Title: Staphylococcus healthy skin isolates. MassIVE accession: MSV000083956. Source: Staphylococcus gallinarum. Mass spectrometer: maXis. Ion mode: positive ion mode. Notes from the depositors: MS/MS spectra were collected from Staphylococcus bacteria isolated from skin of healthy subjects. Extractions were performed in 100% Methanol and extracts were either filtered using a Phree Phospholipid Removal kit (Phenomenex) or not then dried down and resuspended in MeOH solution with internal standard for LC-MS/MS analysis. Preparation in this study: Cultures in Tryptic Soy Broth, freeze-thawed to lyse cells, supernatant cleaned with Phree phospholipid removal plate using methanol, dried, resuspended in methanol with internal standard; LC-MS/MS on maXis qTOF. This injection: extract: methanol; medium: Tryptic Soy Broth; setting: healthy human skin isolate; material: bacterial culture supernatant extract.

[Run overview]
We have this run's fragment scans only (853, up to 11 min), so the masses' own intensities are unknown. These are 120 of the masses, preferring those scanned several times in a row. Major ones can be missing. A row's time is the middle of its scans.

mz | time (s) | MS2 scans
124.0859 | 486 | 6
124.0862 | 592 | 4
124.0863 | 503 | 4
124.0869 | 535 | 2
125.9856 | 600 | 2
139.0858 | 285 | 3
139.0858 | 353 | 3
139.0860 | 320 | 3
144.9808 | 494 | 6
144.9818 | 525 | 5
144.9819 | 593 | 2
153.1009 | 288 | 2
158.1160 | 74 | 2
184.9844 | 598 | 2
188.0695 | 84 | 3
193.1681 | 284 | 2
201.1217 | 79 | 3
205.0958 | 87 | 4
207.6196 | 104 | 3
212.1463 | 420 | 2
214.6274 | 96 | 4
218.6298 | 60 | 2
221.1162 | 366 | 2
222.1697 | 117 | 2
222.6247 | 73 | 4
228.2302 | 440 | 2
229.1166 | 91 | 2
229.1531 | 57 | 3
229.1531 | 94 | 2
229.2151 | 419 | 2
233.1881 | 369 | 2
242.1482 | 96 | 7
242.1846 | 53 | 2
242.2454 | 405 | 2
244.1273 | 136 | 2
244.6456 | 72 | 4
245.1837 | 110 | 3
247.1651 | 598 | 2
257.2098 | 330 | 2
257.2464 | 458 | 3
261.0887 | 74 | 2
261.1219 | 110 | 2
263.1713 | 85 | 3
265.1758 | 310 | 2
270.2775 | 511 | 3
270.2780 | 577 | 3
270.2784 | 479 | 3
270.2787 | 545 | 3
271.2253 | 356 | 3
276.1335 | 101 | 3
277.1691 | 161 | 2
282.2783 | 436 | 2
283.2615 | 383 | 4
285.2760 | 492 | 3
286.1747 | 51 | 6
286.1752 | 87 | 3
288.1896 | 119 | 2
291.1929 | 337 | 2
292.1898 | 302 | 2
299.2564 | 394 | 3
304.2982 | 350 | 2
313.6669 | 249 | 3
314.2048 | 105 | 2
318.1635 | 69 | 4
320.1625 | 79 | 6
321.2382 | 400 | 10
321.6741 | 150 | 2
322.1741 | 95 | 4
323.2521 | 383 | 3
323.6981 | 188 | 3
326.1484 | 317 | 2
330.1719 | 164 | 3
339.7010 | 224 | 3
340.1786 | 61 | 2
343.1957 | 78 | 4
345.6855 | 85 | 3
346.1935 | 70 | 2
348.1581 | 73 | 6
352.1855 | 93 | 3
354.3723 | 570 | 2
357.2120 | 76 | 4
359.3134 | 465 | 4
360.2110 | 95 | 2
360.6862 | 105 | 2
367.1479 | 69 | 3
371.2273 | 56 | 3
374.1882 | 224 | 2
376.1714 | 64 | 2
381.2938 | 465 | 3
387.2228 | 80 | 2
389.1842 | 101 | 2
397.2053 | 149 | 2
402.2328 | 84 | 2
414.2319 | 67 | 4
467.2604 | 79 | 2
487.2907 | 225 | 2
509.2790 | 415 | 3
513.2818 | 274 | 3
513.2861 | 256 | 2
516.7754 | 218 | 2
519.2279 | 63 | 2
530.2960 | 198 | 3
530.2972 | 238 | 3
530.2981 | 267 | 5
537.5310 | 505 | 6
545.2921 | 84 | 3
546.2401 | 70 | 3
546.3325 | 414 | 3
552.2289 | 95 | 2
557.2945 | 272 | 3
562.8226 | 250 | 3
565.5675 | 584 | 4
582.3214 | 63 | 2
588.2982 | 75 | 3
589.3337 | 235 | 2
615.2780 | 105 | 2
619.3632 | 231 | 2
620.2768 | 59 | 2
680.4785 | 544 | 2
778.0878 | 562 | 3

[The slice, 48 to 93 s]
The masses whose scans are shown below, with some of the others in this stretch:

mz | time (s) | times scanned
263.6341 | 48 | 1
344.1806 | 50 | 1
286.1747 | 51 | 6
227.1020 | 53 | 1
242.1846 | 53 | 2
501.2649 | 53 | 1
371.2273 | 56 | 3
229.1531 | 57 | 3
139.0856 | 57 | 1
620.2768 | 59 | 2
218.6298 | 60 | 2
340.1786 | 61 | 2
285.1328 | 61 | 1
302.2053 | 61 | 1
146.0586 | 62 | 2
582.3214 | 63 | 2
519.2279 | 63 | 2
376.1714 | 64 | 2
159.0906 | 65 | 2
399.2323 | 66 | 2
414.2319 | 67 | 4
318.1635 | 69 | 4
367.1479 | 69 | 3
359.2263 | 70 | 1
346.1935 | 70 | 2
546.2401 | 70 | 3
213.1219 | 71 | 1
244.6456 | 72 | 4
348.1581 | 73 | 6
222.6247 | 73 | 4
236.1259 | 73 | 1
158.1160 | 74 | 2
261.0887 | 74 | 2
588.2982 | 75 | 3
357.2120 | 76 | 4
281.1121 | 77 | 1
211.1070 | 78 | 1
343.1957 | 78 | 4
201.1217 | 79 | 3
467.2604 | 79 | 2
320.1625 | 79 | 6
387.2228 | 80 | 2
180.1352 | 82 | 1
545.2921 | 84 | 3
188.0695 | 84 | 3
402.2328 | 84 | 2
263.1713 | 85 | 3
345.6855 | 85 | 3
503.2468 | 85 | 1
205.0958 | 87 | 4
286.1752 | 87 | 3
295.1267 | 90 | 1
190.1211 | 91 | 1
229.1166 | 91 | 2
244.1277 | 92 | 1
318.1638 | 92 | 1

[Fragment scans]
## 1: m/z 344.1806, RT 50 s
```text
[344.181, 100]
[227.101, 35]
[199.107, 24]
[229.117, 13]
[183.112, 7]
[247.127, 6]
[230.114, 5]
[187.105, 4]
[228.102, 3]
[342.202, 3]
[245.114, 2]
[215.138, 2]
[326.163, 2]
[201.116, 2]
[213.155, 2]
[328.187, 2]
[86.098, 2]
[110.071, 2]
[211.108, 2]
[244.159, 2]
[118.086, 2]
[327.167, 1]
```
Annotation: [M+H]+ of C15H25N3O6; a weak lead is Pro-Glu-Val, CC(C)C(NC(=O)C(CCC(=O)O)NC(=O)C1CCCN1)C(=O)O or something close to it. Likely class: Carboxylic acids and derivatives.
Assigned peaks:
  110.071 C5H8N3+
  118.086 C5H12NO2+
  183.112 C9H15N2O2+
  187.105 C8H15N2O3+
  199.107 C9H15N2O3+
  211.108 C10H15N2O3+
  215.138 C10H19N2O3+
  227.101 C10H15N2O4+
  228.102 C14H14NO2+
  229.117 C10H17N2O4+
  230.114 C9H16N3O4+
  245.114 C10H17N2O5+
  247.127 C10H19N2O5+
  344.181 precursor

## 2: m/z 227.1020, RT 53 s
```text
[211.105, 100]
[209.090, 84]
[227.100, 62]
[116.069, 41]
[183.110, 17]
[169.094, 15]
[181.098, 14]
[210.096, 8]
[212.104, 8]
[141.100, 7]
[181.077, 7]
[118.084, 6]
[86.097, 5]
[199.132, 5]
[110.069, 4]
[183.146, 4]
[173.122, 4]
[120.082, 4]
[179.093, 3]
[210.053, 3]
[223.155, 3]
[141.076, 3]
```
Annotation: Ion formula probably C10H15N2O4+.
Assigned peaks:
  86.097 C5H12N+
  116.069 C5H10NO2+
  118.084 C5H12NO2+
  181.098 C9H13N2O2+
  209.090 C10H13N2O3+
  227.100 precursor
Possible structures for C10H14N2O4 [M+H]+ (probability):
  Cyclo(Pro-Glu), O=C(O)CCC1NC(=O)C2CCCN2C1=O: 35%
  none of these: 65%

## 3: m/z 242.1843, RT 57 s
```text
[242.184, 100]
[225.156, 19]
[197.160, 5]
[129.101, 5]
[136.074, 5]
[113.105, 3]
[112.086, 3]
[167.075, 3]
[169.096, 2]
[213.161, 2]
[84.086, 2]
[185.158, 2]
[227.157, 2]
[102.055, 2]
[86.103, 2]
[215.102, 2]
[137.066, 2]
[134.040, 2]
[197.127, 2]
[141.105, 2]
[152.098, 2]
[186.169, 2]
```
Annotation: The ion is C12H24N3O2+. This scan alone may not settle the call.

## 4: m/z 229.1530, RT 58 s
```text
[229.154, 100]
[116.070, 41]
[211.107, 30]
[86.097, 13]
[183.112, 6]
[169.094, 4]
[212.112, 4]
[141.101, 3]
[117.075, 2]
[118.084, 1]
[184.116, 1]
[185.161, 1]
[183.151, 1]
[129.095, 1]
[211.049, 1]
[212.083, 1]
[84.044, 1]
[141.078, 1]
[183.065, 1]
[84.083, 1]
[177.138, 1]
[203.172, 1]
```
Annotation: Ion formula probably C11H21N2O3+. May be an in-source fragment.
Assigned peaks:
  86.097 C5H12N+
  116.070 C5H10NO2+
  141.101 C7H13N2O+
  183.112 C9H15N2O2+
  229.154 precursor

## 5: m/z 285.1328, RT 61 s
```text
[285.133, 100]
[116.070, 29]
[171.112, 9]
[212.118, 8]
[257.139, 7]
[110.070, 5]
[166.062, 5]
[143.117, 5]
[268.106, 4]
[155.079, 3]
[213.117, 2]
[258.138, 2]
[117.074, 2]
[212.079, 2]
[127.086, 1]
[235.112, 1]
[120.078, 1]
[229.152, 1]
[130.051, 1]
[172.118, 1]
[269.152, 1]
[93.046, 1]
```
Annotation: [M+H]+ of C15H16N4O2; a weak lead is CYCLO(-HIS-PHE), O=C1NC(Cc2cnc[nH]2)C(=O)NC1Cc1ccccc1 or something close to it.
Assigned peaks:
  110.070 C5H8N3+
  116.070 C5H10NO2+
  120.078 C3H10N3O2+
  127.086 C6H11N2O+
  166.062 C7H8N3O2+
  212.118 C13H14N3+
  257.139 C14H17N4O+
  268.106 C15H14N3O2+
  285.133 precursor

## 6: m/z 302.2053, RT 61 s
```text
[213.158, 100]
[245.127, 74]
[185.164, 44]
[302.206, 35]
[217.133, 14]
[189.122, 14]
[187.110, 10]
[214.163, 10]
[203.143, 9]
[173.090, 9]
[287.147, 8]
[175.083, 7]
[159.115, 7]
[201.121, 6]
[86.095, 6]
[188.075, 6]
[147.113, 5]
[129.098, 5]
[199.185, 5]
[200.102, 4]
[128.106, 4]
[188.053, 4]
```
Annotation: Ion formula probably C14H28N3O4+.
Assigned peaks:
  86.095 C5H12N+
  128.106 C7H14NO+
  147.113 C6H15N2O2+
  159.115 C12H15+
  173.090 C7H13N2O3+
  185.164 C10H21N2O+
  189.122 C8H17N2O3+
  200.102 C8H14N3O3+
  201.121 C9H17N2O3+
  213.158 C11H21N2O2+
  217.133 C13H17N2O+

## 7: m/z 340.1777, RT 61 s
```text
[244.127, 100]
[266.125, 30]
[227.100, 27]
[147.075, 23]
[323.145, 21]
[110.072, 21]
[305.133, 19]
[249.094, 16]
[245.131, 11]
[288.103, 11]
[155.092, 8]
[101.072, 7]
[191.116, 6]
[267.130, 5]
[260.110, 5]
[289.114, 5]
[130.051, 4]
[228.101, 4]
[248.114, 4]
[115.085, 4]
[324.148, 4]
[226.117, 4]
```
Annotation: Fragments with one fitting formula: 147.075 C5H11N2O3+, 101.072 C4H9N2O+.

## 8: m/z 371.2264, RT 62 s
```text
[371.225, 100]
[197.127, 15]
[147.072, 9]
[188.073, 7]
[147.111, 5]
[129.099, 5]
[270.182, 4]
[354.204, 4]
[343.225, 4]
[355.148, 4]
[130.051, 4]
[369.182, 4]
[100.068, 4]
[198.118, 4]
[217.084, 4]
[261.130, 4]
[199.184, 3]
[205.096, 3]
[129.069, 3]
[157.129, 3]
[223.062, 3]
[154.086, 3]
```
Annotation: Ion formula probably C17H31N4O5+. This scan alone may not settle the call.
Assigned peaks:
  129.069 C10H9+
  130.051 C5H8NO3+
  147.111 C6H15N2O2+
  154.086 C8H12NO2+
  197.127 C10H17N2O2+
  217.084 C8H13N2O5+
  270.182 C13H24N3O3+
  354.204 C17H28N3O5+
  371.225 precursor

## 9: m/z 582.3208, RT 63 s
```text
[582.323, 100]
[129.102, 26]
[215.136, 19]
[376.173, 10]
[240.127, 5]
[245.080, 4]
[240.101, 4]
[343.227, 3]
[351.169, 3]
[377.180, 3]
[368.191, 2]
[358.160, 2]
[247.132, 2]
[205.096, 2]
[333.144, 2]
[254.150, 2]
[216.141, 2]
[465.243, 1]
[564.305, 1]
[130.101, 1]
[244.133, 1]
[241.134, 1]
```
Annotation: Likely formula C26H43N7O8 ([M+H]+, ion C26H44N7O8+).
Assigned peaks:
  129.102 C6H13N2O+
  205.096 C11H13N2O2+
  240.127 C6H18N5O5+
  254.150 C12H20N3O3+
  333.144 C17H21N2O5+
  351.169 C16H23N4O5+
  358.160 C15H24N3O7+
  582.323 precursor
Possible structures for C26H43N7O8 [M+H]+ (probability):
  CC(C)C(NC(=O)C1CCCN1C(=O)C(CCCCN)NC(=O)C(CCC(N)=O)NC(=O)C1CCC(=O)N1)C(=O)O (in silico): 15%
  none of these: 85%

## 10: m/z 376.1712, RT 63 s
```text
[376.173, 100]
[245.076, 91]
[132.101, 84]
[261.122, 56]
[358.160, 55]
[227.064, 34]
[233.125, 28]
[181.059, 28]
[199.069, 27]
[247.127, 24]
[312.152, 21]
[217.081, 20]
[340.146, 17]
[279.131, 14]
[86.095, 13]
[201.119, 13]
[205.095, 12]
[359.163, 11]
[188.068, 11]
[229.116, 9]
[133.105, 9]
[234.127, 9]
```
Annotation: Likely formula C15H25N3O8 ([M+H]+, ion C15H26N3O8+). This scan alone may not settle the call.
Assigned peaks:
  86.095 C5H12N+
  132.101 C6H14NO2+
  181.059 C8H9N2O3+
  199.069 C8H11N2O4+
  205.095 C11H13N2O2+
  217.081 C8H13N2O5+
  229.116 C10H17N2O4+
  245.076 C9H13N2O6+
  247.127 C10H19N2O5+
  261.122 C14H17N2O3+
  340.146 C15H22N3O6+
  358.160 C15H24N3O7+
  376.173 precursor

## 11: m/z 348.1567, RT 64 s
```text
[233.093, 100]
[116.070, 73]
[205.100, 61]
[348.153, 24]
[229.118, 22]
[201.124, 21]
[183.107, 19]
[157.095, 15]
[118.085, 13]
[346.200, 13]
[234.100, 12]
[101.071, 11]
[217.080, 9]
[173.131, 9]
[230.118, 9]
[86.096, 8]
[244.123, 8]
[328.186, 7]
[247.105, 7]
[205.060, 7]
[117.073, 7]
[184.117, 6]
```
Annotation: Ion formula probably C14H26N3O5S+.
Assigned peaks:
  86.096 C5H12N+
  101.071 C4H9N2O+
  116.070 C5H10NO2+
  118.085 C5H12NO2+
  173.131 C13H17+
  184.117 C10H18NS+
  201.124 C9H17N2O3+
  205.100 C8H17N2O2S+
  229.118 C10H17N2O4+
  247.105 C13H15N2O3+
Possible structures for C14H25N3O5S [M+H]+ (probability):
  Thr-Met-Pro, CSCCC(NC(=O)C(N)C(C)O)C(=O)N1CCCC1C(=O)O: 14%
  none of these: 86%

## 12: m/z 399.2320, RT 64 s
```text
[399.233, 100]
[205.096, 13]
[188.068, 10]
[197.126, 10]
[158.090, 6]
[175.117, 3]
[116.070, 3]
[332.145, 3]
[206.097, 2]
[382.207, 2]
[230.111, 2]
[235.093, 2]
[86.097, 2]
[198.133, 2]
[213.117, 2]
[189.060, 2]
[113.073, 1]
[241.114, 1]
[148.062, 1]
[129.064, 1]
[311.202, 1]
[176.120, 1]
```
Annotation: Ion formula probably C17H31N6O5+.
Assigned peaks:
  86.097 C5H12N+
  116.070 C5H10NO2+
  175.117 C6H15N4O2+
  189.060 C5H9N4O4+
  197.126 C5H17N4O4+
  198.133 C8H16N5O+
  205.096 C11H13N2O2+
  213.117 C5H17N4O5+
  230.111 C9H16N3O4+
  235.093 C13H15O4+
  311.202 C10H27N6O5+
  382.207 C17H28N5O5+
  399.233 precursor
Possible structures for C17H30N6O5 [M+H]+ (probability):
  CC(C)CC(NC(=O)C1CCC(=O)N1)C(=O)NC(CCCN=C(N)N)C(=O)O: 18%
  Pyroglutamylisoleucylarginine, CCC(C)C(NC(=O)C1CCC(=O)N1)C(=O)NC(CCCN=C(N)N)C(=O)O: 4%
  none of these: 78%

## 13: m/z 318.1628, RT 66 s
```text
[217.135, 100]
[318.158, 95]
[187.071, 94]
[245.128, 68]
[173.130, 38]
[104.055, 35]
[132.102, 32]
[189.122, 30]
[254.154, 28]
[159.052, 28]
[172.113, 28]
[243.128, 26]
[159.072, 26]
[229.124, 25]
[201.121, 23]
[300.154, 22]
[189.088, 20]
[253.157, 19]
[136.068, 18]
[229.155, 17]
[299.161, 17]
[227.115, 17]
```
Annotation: Neutral losses: H2O to 300.154, C5H7NO3 to 189.122.

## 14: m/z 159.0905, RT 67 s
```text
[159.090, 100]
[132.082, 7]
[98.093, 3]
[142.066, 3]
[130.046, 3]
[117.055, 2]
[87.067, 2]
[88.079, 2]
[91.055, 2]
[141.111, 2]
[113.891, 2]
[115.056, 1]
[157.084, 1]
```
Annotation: Likely formula C10H10N2 ([M+H]+, ion C10H11N2+).

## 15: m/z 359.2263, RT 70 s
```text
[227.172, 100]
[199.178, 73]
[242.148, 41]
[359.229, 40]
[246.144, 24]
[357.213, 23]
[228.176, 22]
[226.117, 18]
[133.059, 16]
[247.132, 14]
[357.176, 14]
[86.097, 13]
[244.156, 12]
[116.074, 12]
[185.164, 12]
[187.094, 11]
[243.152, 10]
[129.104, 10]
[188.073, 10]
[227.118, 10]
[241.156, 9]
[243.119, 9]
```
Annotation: Fragments with one fitting formula: 129.104 C6H13N2O+, 86.097 C5H12N+.

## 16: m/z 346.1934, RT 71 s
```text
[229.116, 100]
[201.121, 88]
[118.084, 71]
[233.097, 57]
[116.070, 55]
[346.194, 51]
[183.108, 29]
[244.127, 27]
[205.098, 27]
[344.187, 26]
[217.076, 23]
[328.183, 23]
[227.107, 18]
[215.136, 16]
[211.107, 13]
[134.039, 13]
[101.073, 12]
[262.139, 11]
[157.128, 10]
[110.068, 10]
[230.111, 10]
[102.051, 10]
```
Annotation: Likely formula C15H27N3O6 ([M+H]+, ion C15H28N3O6+). This scan alone may not settle the call.
Assigned peaks:
  116.070 C5H10NO2+
  118.084 C5H12NO2+
  201.121 C9H17N2O3+
  211.107 C10H15N2O3+
  229.116 C10H17N2O4+
  230.111 C9H16N3O4+
  244.127 C10H18N3O4+
  262.139 C10H20N3O5+
  328.183 C15H26N3O5+
  346.194 precursor
Possible structures for C15H27N3O6 [M+H]+ (probability):
  Glu-Val-Val, CC(C)C(NC(=O)C(NC(=O)C(N)CCC(=O)O)C(C)C)C(=O)O: 26%
  none of these: 74%

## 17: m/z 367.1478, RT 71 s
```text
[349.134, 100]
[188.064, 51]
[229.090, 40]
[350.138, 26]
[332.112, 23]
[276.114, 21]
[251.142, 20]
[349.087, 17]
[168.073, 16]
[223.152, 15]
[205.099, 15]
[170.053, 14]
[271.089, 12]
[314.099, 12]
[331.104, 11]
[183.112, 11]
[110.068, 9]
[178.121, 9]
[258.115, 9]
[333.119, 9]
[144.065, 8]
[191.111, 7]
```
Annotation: The ion is C17H23N2O7+. This scan alone may not settle the call.

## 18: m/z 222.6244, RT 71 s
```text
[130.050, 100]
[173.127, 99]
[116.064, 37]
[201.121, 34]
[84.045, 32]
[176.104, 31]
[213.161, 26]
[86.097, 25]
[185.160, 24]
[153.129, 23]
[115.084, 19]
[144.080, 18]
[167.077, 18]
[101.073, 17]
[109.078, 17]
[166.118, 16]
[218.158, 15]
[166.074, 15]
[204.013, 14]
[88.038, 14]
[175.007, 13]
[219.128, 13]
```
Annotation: No annotation.

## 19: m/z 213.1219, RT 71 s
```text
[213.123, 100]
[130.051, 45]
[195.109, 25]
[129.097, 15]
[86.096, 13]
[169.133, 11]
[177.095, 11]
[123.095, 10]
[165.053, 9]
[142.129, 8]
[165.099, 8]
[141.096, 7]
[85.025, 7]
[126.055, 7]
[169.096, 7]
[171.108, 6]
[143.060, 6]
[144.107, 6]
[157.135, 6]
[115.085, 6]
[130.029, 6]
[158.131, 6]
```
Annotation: The ion is C10H17N2O3+. This scan alone may not settle the call.

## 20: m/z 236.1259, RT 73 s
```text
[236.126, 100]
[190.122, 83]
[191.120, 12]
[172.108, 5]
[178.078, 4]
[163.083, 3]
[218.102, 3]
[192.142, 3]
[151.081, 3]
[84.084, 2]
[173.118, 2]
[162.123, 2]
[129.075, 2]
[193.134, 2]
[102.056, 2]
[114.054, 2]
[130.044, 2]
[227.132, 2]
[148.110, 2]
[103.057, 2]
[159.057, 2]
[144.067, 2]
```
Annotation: Ion formula probably C13H18NO3+.
Assigned peaks:
  190.122 C12H16NO+
  236.126 precursor

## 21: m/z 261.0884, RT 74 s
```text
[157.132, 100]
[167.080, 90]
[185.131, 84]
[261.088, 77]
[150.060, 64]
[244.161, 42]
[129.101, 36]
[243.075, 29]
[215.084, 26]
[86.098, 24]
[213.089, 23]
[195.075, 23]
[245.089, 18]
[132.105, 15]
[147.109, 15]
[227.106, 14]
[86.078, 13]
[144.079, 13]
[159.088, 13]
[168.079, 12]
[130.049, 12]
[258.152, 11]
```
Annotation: [M+H]+ of C10H16N2O4S; a weak lead is PyroGlu-Met, CSCCC(NC(=O)C1CCC(=O)N1)C(=O)O or something close to it. This scan alone may not settle the call.
Assigned peaks:
  86.098 C5H12N+
  129.101 C6H13N2O+
  130.049 C5H8NO3+
  157.132 C8H17N2O+
  167.080 C8H11N2O2+
  195.075 C9H11N2O3+
  215.084 C9H15N2O2S+
  261.088 precursor
Possible structures for C10H16N2O4S [M+H]+ (probability):
  PyroGlu-Met, CSCCC(NC(=O)C1CCC(=O)N1)C(=O)O: 27%
  none of these: 73%

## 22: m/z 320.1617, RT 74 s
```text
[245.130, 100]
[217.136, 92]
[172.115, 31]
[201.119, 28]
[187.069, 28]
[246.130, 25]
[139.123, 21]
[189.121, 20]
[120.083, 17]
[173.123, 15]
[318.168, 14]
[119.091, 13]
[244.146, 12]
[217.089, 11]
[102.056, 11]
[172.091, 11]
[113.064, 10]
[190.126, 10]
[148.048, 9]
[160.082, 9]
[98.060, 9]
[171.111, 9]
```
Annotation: Ion formula probably C13H26N3O4S+. This scan alone may not settle the call.
Assigned peaks:
  98.060 C5H8NO+
  102.056 C4H8NO2+
  120.083 C5H14NS+
  139.123 C8H15N2+
  171.111 C8H15N2O2+
  172.115 C9H18NS+
  217.089 C10H17O3S+
  217.136 C10H21N2OS+
  244.146 C11H22N3OS+
  245.130 C11H21N2O2S+
Possible structures for C13H25N3O4S [M+H]+ (probability):
  Met-Leu-Gly, CSCCC(N)C(=O)NC(CC(C)C)C(=O)NCC(=O)O: 7%
  Met-Ile-Gly, CCC(C)C(NC(=O)C(N)CCSC)C(=O)NCC(=O)O: 7%
  none of these: 86%

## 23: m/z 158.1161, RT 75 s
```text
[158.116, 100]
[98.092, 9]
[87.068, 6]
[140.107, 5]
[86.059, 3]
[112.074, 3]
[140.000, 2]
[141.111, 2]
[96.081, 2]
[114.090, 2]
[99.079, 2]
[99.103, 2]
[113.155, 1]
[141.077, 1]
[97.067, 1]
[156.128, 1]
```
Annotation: Likely formula C8H15NO2 ([M+H]+, ion C8H16NO2+).
Assigned peaks:
  86.059 C4H8NO+
  96.081 C6H10N+
  99.079 C6H11O+
  114.090 C6H12NO+
  140.107 C8H14NO+
  158.116 precursor

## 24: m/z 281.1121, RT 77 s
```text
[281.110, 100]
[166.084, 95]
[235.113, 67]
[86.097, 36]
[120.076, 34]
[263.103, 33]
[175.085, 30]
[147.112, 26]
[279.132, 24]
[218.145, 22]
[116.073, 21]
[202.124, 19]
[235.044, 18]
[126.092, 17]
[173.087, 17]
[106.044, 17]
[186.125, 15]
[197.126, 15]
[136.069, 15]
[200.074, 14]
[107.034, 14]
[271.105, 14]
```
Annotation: Ion formula probably C13H17N2O5+.

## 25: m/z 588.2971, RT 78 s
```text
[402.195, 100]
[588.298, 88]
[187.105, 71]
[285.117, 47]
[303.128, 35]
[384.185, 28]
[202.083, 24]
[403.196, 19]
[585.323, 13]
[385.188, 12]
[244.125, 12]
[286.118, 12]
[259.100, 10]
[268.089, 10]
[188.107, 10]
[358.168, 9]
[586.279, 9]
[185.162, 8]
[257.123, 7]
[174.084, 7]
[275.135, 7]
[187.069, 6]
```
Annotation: Ion formula probably C24H42N7O10+.
Assigned peaks:
  244.125 C5H18N5O6+
  275.135 C10H19N4O5+
  588.298 precursor

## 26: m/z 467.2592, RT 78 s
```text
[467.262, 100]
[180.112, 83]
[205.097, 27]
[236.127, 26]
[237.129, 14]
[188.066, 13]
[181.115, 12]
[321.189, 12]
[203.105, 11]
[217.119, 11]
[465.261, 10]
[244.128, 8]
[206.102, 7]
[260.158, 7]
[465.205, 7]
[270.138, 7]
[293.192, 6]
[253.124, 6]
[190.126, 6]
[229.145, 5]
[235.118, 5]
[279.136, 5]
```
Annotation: Unknown.

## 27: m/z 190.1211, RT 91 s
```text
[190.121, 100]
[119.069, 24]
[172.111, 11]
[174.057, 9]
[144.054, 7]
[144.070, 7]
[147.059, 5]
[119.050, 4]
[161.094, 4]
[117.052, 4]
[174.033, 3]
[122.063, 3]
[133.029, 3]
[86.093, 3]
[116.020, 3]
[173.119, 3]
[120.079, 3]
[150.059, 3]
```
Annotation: Ion formula probably C12H16NO+. This scan alone may not settle the call.

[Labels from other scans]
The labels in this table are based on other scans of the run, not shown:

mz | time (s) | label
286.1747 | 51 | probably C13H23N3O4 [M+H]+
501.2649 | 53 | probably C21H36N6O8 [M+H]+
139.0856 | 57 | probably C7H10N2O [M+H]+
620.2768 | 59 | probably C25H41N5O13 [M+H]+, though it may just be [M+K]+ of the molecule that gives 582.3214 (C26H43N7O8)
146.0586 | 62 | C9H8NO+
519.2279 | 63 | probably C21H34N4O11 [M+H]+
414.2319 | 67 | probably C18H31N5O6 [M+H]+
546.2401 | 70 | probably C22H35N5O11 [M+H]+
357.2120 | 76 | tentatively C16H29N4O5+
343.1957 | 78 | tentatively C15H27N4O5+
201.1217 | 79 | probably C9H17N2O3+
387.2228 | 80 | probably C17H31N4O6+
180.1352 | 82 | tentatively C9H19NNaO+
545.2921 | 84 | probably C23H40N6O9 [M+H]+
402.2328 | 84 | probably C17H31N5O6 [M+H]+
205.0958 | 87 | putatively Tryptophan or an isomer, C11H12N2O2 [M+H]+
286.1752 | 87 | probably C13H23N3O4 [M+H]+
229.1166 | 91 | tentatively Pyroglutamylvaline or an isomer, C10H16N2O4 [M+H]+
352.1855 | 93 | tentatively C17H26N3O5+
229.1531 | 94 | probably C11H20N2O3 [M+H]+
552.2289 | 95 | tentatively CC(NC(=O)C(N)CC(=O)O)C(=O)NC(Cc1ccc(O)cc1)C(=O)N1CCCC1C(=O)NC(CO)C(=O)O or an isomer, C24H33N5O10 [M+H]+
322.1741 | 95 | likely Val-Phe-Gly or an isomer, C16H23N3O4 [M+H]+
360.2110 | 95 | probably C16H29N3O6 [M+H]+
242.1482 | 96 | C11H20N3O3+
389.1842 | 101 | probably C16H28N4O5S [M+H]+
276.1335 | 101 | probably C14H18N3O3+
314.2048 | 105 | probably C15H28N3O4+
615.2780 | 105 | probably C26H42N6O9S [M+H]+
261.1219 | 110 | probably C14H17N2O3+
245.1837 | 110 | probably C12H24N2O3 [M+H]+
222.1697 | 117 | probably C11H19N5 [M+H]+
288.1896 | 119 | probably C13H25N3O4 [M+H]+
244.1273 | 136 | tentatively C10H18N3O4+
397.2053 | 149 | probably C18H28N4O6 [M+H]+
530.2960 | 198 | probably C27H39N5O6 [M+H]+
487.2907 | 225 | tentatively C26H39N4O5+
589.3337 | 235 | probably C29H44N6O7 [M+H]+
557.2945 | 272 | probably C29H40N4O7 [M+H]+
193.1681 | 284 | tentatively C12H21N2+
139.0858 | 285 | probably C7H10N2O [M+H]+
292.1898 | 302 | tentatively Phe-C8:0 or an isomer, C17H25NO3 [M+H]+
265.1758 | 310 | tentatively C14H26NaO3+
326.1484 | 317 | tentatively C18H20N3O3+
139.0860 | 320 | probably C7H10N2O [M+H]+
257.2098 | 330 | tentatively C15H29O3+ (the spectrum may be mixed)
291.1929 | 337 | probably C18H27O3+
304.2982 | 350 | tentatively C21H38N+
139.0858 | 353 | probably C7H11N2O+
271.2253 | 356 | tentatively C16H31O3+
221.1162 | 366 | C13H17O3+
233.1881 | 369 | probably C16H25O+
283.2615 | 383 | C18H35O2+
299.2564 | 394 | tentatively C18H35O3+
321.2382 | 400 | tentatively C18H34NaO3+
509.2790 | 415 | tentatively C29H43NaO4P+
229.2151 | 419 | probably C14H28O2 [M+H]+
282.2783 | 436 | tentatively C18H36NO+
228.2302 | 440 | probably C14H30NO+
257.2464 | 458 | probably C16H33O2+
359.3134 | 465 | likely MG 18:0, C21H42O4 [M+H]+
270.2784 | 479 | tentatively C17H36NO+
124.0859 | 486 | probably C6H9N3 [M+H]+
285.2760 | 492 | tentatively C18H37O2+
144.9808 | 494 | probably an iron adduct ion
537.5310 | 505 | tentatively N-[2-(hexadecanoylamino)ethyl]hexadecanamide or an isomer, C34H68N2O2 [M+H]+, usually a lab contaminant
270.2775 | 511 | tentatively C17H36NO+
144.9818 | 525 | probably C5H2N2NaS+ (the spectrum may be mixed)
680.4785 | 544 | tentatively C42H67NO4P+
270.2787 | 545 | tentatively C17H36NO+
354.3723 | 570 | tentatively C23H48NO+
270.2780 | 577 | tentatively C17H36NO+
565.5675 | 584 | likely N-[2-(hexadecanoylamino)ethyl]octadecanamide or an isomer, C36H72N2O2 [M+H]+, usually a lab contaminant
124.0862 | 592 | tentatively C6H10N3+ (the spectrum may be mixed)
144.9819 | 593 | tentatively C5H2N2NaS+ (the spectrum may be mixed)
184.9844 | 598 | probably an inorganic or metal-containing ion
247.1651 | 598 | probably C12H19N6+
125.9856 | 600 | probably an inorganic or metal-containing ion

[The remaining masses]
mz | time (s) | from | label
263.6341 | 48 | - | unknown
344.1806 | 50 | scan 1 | tentatively Pro-Glu-Val or an isomer, C15H25N3O6 [M+H]+
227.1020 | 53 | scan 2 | tentatively C10H15N2O4+
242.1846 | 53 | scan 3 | probably C12H24N3O2+
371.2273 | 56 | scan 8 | tentatively C17H31N4O5+
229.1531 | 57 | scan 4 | tentatively C11H21N2O3+
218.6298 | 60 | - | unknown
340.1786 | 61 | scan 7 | unknown
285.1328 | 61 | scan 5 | tentatively CYCLO(-HIS-PHE) or an isomer, C15H16N4O2 [M+H]+
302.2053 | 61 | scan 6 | tentatively C14H28N3O4+
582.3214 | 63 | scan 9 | probably C26H43N7O8 [M+H]+
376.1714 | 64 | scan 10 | probably C15H25N3O8 [M+H]+
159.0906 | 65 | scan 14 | probably C10H10N2 [M+H]+
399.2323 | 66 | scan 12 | tentatively C17H31N6O5+
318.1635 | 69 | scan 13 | unknown
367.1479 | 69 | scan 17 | probably C17H23N2O7+
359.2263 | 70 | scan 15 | unknown
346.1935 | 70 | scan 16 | probably C15H27N3O6 [M+H]+
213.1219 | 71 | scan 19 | probably C10H17N2O3+
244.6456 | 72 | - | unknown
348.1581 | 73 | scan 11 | tentatively C14H26N3O5S+
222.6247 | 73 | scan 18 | unknown
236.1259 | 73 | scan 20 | tentatively C13H18NO3+
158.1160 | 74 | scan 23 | probably C8H15NO2 [M+H]+
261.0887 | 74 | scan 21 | tentatively PyroGlu-Met or an isomer, C10H16N2O4S [M+H]+
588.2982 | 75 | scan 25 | tentatively C24H42N7O10+
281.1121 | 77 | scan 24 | tentatively C13H17N2O5+
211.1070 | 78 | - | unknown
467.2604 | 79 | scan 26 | unknown
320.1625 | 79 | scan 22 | tentatively C13H26N3O4S+
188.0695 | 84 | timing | probably [M+H-NH3]+ of the molecule that gives 205.0958 (putatively Tryptophan or an isomer)
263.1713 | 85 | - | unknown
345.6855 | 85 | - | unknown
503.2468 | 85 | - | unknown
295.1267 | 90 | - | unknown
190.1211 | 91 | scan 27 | tentatively C12H16NO+
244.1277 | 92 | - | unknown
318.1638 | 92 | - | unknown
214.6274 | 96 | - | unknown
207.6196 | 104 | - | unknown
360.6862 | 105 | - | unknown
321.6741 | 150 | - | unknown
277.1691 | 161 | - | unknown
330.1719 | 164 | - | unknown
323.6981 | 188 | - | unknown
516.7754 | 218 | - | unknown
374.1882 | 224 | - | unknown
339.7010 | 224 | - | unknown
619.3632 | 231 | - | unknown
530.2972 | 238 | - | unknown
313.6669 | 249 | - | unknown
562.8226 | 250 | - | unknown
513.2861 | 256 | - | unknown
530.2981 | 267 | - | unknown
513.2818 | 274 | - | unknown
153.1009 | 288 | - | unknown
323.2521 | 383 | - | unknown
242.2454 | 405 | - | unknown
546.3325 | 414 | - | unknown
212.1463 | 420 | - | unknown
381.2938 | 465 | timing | probably [M+Na]+ of the molecule that gives 359.3134 (likely MG 18:0)
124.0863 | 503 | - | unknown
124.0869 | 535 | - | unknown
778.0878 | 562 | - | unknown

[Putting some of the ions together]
- At 87 s, 2 masses probably come from one molecule, putatively Tryptophan or an isomer (C11H12N2O2): 205.0958 [M+H]+ and 188.0695 [M+H-NH3]+.
- At 465 s, 2 masses probably come from one molecule, likely MG 18:0 (C21H42O4): 359.3134 [M+H]+ and 381.2938 [M+Na]+.